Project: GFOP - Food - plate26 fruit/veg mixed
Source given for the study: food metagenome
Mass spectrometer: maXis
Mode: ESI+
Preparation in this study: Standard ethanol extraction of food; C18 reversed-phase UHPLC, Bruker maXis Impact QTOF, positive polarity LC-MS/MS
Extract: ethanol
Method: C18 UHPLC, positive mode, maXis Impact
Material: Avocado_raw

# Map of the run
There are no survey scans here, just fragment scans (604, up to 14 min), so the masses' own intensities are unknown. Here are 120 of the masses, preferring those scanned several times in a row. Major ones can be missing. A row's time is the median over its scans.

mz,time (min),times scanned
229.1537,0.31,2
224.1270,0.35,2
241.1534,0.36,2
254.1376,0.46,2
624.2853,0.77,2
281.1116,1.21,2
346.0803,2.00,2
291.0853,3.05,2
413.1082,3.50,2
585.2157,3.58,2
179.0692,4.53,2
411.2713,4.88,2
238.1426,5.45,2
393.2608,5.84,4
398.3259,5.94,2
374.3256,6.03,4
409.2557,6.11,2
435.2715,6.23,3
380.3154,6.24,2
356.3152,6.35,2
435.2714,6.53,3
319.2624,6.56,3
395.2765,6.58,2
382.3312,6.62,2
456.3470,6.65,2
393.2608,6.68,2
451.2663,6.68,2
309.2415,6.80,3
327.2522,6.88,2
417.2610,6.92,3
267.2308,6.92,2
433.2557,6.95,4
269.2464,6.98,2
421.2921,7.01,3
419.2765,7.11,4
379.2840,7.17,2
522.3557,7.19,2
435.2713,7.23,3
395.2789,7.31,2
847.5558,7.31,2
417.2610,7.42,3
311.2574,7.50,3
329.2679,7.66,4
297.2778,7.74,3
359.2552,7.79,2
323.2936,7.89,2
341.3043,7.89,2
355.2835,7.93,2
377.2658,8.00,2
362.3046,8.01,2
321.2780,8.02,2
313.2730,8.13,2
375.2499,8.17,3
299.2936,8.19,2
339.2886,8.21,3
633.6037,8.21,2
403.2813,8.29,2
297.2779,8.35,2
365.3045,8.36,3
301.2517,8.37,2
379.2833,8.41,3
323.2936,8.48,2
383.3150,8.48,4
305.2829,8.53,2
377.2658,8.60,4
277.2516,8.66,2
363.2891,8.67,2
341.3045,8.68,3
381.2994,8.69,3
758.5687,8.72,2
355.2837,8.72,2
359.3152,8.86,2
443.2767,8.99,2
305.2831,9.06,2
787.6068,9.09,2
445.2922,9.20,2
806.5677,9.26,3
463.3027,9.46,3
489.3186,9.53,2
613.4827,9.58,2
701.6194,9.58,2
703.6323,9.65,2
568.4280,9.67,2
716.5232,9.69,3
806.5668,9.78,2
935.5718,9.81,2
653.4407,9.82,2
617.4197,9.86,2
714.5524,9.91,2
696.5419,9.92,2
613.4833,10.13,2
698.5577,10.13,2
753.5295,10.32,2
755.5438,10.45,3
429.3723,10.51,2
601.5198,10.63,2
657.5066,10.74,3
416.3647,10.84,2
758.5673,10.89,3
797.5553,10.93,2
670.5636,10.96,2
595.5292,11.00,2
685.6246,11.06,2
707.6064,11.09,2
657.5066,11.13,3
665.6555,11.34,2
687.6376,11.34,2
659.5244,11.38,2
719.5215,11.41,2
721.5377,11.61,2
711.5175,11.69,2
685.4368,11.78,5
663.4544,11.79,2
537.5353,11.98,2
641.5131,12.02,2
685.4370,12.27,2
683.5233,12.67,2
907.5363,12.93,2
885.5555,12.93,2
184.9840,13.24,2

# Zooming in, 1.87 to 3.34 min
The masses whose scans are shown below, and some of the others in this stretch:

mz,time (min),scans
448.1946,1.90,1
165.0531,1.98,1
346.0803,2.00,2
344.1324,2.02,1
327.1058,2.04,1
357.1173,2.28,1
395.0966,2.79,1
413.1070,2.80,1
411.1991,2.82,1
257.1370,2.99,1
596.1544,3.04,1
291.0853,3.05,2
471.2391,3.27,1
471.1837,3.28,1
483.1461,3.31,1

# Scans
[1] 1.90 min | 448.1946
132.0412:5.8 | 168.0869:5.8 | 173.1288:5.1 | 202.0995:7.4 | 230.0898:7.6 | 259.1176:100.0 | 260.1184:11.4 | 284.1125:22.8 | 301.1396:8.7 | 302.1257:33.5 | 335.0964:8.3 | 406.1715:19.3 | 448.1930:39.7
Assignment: Tentatively NC1=NC2NCC(CNc3ccc(C(=O)NC(CCC(=O)O)C(=O)O)cc3)NC2C(=O)N1 (C19H25N7O6, [M+H]+). Estimated probability 0.58. Likely class: Carboxylic acids and derivatives.
Possible structures for C19H25N7O6 [M+H]+ (probability):
  NC1=NC2NCC(CNc3ccc(C(=O)NC(CCC(=O)O)C(=O)O)cc3)NC2C(=O)N1 (58%)
  not listed (42%)
Peak formulas, by exact mass:
  448.1930: C19H26N7O6+ (precursor)
  406.1715: C18H24N5O6+ (CH2N2 lost)
  335.0964: C14H15N4O6+ (C5H11N3 lost)
  168.0869: C6H10N5O+

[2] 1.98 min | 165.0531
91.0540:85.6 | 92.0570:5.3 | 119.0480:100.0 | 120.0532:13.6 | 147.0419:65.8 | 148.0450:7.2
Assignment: Composition C9H9O3+; not identified further. Estimated probability 1.00. Likely class: Cinnamic acids and derivatives.
Peak formulas, by exact mass:
  119.0480: C8H7O+ (CH2O2 lost)
  91.0540: C7H7+ (C2H2O3 lost)

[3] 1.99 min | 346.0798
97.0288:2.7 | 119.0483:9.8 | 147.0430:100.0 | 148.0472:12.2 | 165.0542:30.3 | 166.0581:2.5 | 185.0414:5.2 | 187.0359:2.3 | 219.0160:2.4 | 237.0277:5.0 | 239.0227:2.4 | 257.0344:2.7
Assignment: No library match. No confident formula.

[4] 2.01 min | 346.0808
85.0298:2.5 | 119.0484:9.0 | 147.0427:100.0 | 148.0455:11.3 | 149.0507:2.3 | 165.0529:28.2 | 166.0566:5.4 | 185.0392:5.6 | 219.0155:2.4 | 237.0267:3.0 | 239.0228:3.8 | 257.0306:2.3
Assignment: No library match. No confident formula.

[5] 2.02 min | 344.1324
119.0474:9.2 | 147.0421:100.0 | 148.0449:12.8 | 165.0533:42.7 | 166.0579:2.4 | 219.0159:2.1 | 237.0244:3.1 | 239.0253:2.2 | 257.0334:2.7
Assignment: Tentatively Coumaroyl Hexoside, O=C(C=Cc1ccc(O)cc1)OC1OC(CO)C(O)C(O)C1O or a related isomer (C15H18O8, [M+NH4]+). Estimated probability 0.56. Likely class: Cinnamic acids and derivatives.
Peak formulas, by exact mass:
  165.0533: C9H9O3+ (C6H13NO5 lost)
  147.0421: C9H7O2+ (C6H15NO6 lost)
  119.0474: C8H7O+

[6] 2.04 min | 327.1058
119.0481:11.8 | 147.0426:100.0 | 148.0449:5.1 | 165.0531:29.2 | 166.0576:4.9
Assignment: Elutes with scan 5, and together they fit one molecule, C15H18O8, as [M+NH4]+ there and [M+H]+ here. Likely Coumaroyl Hexoside, O=C(C=Cc1ccc(O)cc1)OC1OC(CO)C(O)C(O)C1O or a close isomer (C15H18O8, [M+H]+). Estimated probability 0.80. Likely class: Cinnamic acids and derivatives.
Possible structures for C15H18O8 [M+H]+ (probability):
  Coumaroyl Hexoside, O=C(C=Cc1ccc(O)cc1)OC1OC(CO)C(O)C(O)C1O (33%)
  O=C(O)C=Cc1ccc(OC2OC(CO)C(O)C(O)C2O)cc1 (7%)
  O=C(C=Cc1ccccc1O)OC1OC(CO)C(O)C(O)C1O (4%)
  O=C(C=Cc1ccc(O)cc1)OCC1OC(O)C(O)C(O)C1O (3%)
  O=c1ccc2c(o1)CC(OC1OC(CO)C(O)C(O)C1O)C=C2 (3%)
  not listed (50%)
Peak formulas, by exact mass:
  165.0531: C9H9O3+ (C6H10O5 lost)
  147.0426: C9H7O2+ (C6H12O6 lost)
  119.0481: C8H7O+

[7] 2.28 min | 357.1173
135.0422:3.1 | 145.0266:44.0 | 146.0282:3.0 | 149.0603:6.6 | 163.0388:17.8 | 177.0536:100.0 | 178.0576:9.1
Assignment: Tentatively Feruloyl Hexoside, COc1cc(C=CC(=O)OC2OC(CO)C(O)C(O)C2O)ccc1O or a related isomer (C16H20O9, [M+H]+). Estimated probability 0.61. Likely class: Cinnamic acids and derivatives.
Possible structures for C16H20O9 [M+H]+ (probability):
  Feruloyl Hexoside, COc1cc(C=CC(=O)OC2OC(CO)C(O)C(O)C2O)ccc1O (11%)
  COc1cc(C=CC(=O)OC(C(O)CO)C(O)C(O)C=O)ccc1O (3%)
  not listed (86%)
Peak formulas, by exact mass:
  177.0536: C10H9O3+ (C6H12O6 lost)
  163.0388: C9H7O3+ (C7H14O6 lost)
  145.0266: C9H5O2+

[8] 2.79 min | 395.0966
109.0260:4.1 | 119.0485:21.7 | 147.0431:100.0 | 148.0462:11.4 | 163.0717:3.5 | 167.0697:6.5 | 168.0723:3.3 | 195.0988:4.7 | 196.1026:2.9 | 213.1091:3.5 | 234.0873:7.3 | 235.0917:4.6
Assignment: Tentative composition C18H19O10+. Estimated probability 0.85.
Peak formulas, by exact mass:
  167.0697: C9H11O3+
  147.0431: C9H7O2+
  119.0485: C8H7O+

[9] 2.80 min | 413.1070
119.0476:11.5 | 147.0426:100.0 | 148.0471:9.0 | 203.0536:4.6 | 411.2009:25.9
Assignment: Tentative composition C18H21O11+. Another ion of the same compound would help confirm this. Estimated probability 0.76.
Peak formulas, by exact mass:
  203.0536: C8H11O6+
  147.0426: C9H7O2+
  119.0476: C8H7O+

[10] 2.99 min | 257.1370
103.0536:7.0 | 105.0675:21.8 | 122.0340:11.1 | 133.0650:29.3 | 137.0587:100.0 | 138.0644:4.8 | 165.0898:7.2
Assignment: C13H21O5+; most likely C13H20O5 as [M+H]+. No structure assigned. Estimated probability 0.99.
Possible structures for C13H20O5 [M+H]+ (probability):
  2-[4-(3-Hydroxypropyl)-2-methoxyphenoxy]-1,3-propanediol, COc1cc(CCCO)ccc1OC(CO)CO (50%)
  not listed (50%)
Peak formulas, by exact mass:
  165.0898: C10H13O2+ (C3H8O3 lost)
  137.0587: C8H9O2+ (C5H12O3 lost)
  133.0650: C9H9O+
  103.0536: C8H7+

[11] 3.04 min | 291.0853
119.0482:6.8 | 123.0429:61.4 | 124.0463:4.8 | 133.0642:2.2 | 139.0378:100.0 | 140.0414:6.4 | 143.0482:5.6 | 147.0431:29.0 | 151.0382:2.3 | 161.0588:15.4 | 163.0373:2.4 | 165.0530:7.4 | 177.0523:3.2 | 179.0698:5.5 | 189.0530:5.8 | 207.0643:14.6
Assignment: C15H14O6, seen as [M+H]+. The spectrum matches epicatechin, Oc1cc(O)c2c(c1)OC(c1ccc(O)c(O)c1)C(O)C2 (MSI level 2). The spectrum does not separate it from 3`,4,4`,5,7-Pentahydroxyflavan (Oc1cc(O)c2c(c1)OC(c1ccc(O)c(O)c1)CC2O).
Peak formulas, by exact mass:
  207.0643: C11H11O4+ (C4H4O2 lost)
  189.0530: C11H9O3+ (C4H6O3 lost)
  179.0698: C10H11O3+ (C5H4O3 lost)
  177.0523: C10H9O3+ (C5H6O3 lost)
  165.0530: C9H9O3+ (C6H6O3 lost)
  163.0373: C9H7O3+ (C6H8O3 lost)
  161.0588: C10H9O2+ (C5H6O4 lost)
  151.0382: C8H7O3+ (C7H8O3 lost)
  147.0431: C9H7O2+ (C6H8O4 lost)
  143.0482: C10H7O+ (C5H8O5 lost)
  139.0378: C7H7O3+ (C8H8O3 lost)
  133.0642: C9H9O+ (C6H6O5 lost)
  123.0429: C7H7O2+ (C8H8O4 lost)
  119.0482: C8H7O+ (C7H8O5 lost)

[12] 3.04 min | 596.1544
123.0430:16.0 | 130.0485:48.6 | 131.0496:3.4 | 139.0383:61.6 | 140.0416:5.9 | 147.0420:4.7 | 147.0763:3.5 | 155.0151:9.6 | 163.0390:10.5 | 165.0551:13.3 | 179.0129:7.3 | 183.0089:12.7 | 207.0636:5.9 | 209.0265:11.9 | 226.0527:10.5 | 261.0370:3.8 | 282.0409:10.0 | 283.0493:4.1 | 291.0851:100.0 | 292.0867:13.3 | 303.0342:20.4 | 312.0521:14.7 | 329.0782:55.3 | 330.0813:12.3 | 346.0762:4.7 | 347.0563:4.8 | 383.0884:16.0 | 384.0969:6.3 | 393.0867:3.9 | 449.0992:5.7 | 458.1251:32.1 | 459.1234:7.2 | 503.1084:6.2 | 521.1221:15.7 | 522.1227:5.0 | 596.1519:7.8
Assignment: Tentative composition C25H30N3O12S+. Estimated probability 0.67.
Peak formulas, by exact mass:
  596.1519: C25H30N3O12S+ (precursor)
  521.1221: C23H25N2O10S+ (C2H5NO2 lost)
  503.1084: C23H23N2O9S+ (C2H7NO3 lost)
  449.0992: C20H21N2O8S+ (C5H9NO4 lost)
  329.0782: C13H17N2O6S+
  207.0636: C11H11O4+
  163.0390: C9H7O3+
  155.0151: C7H7O2S+
  139.0383: C7H7O3+
  130.0485: C5H8NO3+
  123.0430: C7H7O2+

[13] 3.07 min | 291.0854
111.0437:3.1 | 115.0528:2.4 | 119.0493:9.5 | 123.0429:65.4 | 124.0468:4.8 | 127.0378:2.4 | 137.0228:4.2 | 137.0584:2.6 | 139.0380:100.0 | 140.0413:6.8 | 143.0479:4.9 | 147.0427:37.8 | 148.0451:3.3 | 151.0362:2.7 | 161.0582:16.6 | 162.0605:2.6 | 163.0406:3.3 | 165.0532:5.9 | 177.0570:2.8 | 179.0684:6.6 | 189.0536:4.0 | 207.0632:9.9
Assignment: Neutral formula C15H14O6 ([M+H]+); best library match epicatechin, SMILES Oc1cc(O)c2c(c1)OC(c1ccc(O)c(O)c1)C(O)C2. Could also be 3`,4,4`,5,7-Pentahydroxyflavan (Oc1cc(O)c2c(c1)OC(c1ccc(O)c(O)c1)CC2O). Compound class: Flavonoids.
Peak formulas, by exact mass:
  207.0632: C11H11O4+ (C4H4O2 lost)
  189.0536: C11H9O3+ (C4H6O3 lost)
  179.0684: C10H11O3+ (C5H4O3 lost)
  165.0532: C9H9O3+ (C6H6O3 lost)
  161.0582: C10H9O2+ (C5H6O4 lost)
  147.0427: C9H7O2+ (C6H8O4 lost)
  143.0479: C10H7O+ (C5H8O5 lost)
  139.0380: C7H7O3+ (C8H8O3 lost)
  137.0228: C7H5O3+ (C8H10O3 lost)
  127.0378: C6H7O3+ (C9H8O3 lost)
  123.0429: C7H7O2+ (C8H8O4 lost)
  119.0493: C8H7O+ (C7H8O5 lost)
  115.0528: C9H7+ (C6H8O6 lost)
  111.0437: C6H7O2+ (C9H8O4 lost)

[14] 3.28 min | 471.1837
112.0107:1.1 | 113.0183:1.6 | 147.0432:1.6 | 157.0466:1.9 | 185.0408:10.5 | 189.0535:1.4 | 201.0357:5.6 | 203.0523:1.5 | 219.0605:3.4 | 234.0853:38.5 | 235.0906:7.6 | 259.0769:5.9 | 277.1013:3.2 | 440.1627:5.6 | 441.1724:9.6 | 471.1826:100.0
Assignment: C20H32NaO11+; most likely C20H32O11 as [M+Na]+. No structure assigned. Estimated probability 0.98. Likely class: Benzene and substituted derivatives.
Possible structures for C20H32O11 [M+Na]+ (probability):
  COc1cc(CCCO)cc(OC)c1OC(CO)COC1OC(CO)C(O)C(O)C1O (in silico) (19%)
  COc1cc(OC(CO)COC2OC(CO)C(O)C(O)C2O)c(OC)cc1CCCO (13%)
  not listed (68%)
Peak formulas, by exact mass:
  471.1826: C20H32NaO11+ (precursor)
  441.1724: C19H30NaO10+ (CH2O lost)
  440.1627: C19H29NaO10+•
  277.1013: C13H18NaO5+ (C7H14O6 lost)
  259.0769: C9H16NaO7+
  234.0853: C11H15NaO4+•
  219.0605: C10H12NaO4+
  201.0357: C6H10NaO6+
  185.0408: C6H10NaO5+
  157.0466: C5H10NaO4+
  147.0432: C9H7O2+

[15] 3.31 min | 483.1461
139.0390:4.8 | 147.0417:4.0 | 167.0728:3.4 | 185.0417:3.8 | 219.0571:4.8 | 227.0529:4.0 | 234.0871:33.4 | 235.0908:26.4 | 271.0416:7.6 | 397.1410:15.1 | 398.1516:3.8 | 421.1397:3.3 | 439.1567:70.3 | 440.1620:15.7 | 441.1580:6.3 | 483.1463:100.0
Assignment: C20H28NaO12+; most likely C20H28O12 as [M+Na]+. No structure assigned. Estimated probability 0.97.
Possible structures for C20H28O12 [M+Na]+ (probability):
  COc1cc(CCCO)cc(OC)c1OC1OC(COC(=O)CC(=O)O)C(O)C(O)C1O (in silico) (15%)
  not listed (85%)
Peak formulas, by exact mass:
  483.1463: C20H28NaO12+ (precursor)
  439.1567: C19H28NaO10+ (CO2 lost)
  234.0871: C13H14O4+•
  185.0417: C6H10NaO5+
  147.0417: C7H8NaO2+
  139.0390: C7H7O3+

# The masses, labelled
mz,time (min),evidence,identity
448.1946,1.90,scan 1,"tentatively NC1=NC2NCC(CNc3ccc(C(=O)NC(CCC(=O)O)C(=O)O)cc3)NC2C(=O)N1, C19H25N7O6 [M+H]+"
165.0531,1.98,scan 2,C9H9O3+
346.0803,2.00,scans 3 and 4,not assigned
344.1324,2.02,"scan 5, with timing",probably [M+NH4]+ of the molecule that gives 327.1058 (likely Coumaroyl Hexoside or an isomer)
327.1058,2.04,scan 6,"likely Coumaroyl Hexoside or an isomer, C15H18O8 [M+H]+"
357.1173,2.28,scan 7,"tentatively Feruloyl Hexoside or an isomer, C16H20O9 [M+H]+"
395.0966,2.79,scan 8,tentatively C18H19O10+
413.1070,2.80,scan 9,tentatively C18H21O11+
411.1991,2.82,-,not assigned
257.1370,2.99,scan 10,probably C13H20O5 [M+H]+
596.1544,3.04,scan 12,tentatively C25H30N3O12S+
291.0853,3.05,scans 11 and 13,"putatively epicatechin or an isomer, C15H14O6 [M+H]+"
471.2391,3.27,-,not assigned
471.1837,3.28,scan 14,probably C20H32O11 [M+Na]+
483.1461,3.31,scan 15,probably C20H28O12 [M+Na]+

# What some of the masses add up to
- At 2.04 min, 2 masses probably come from one molecule, likely Coumaroyl Hexoside or an isomer (C15H18O8): 327.1058 [M+H]+ and 344.1324 [M+NH4]+.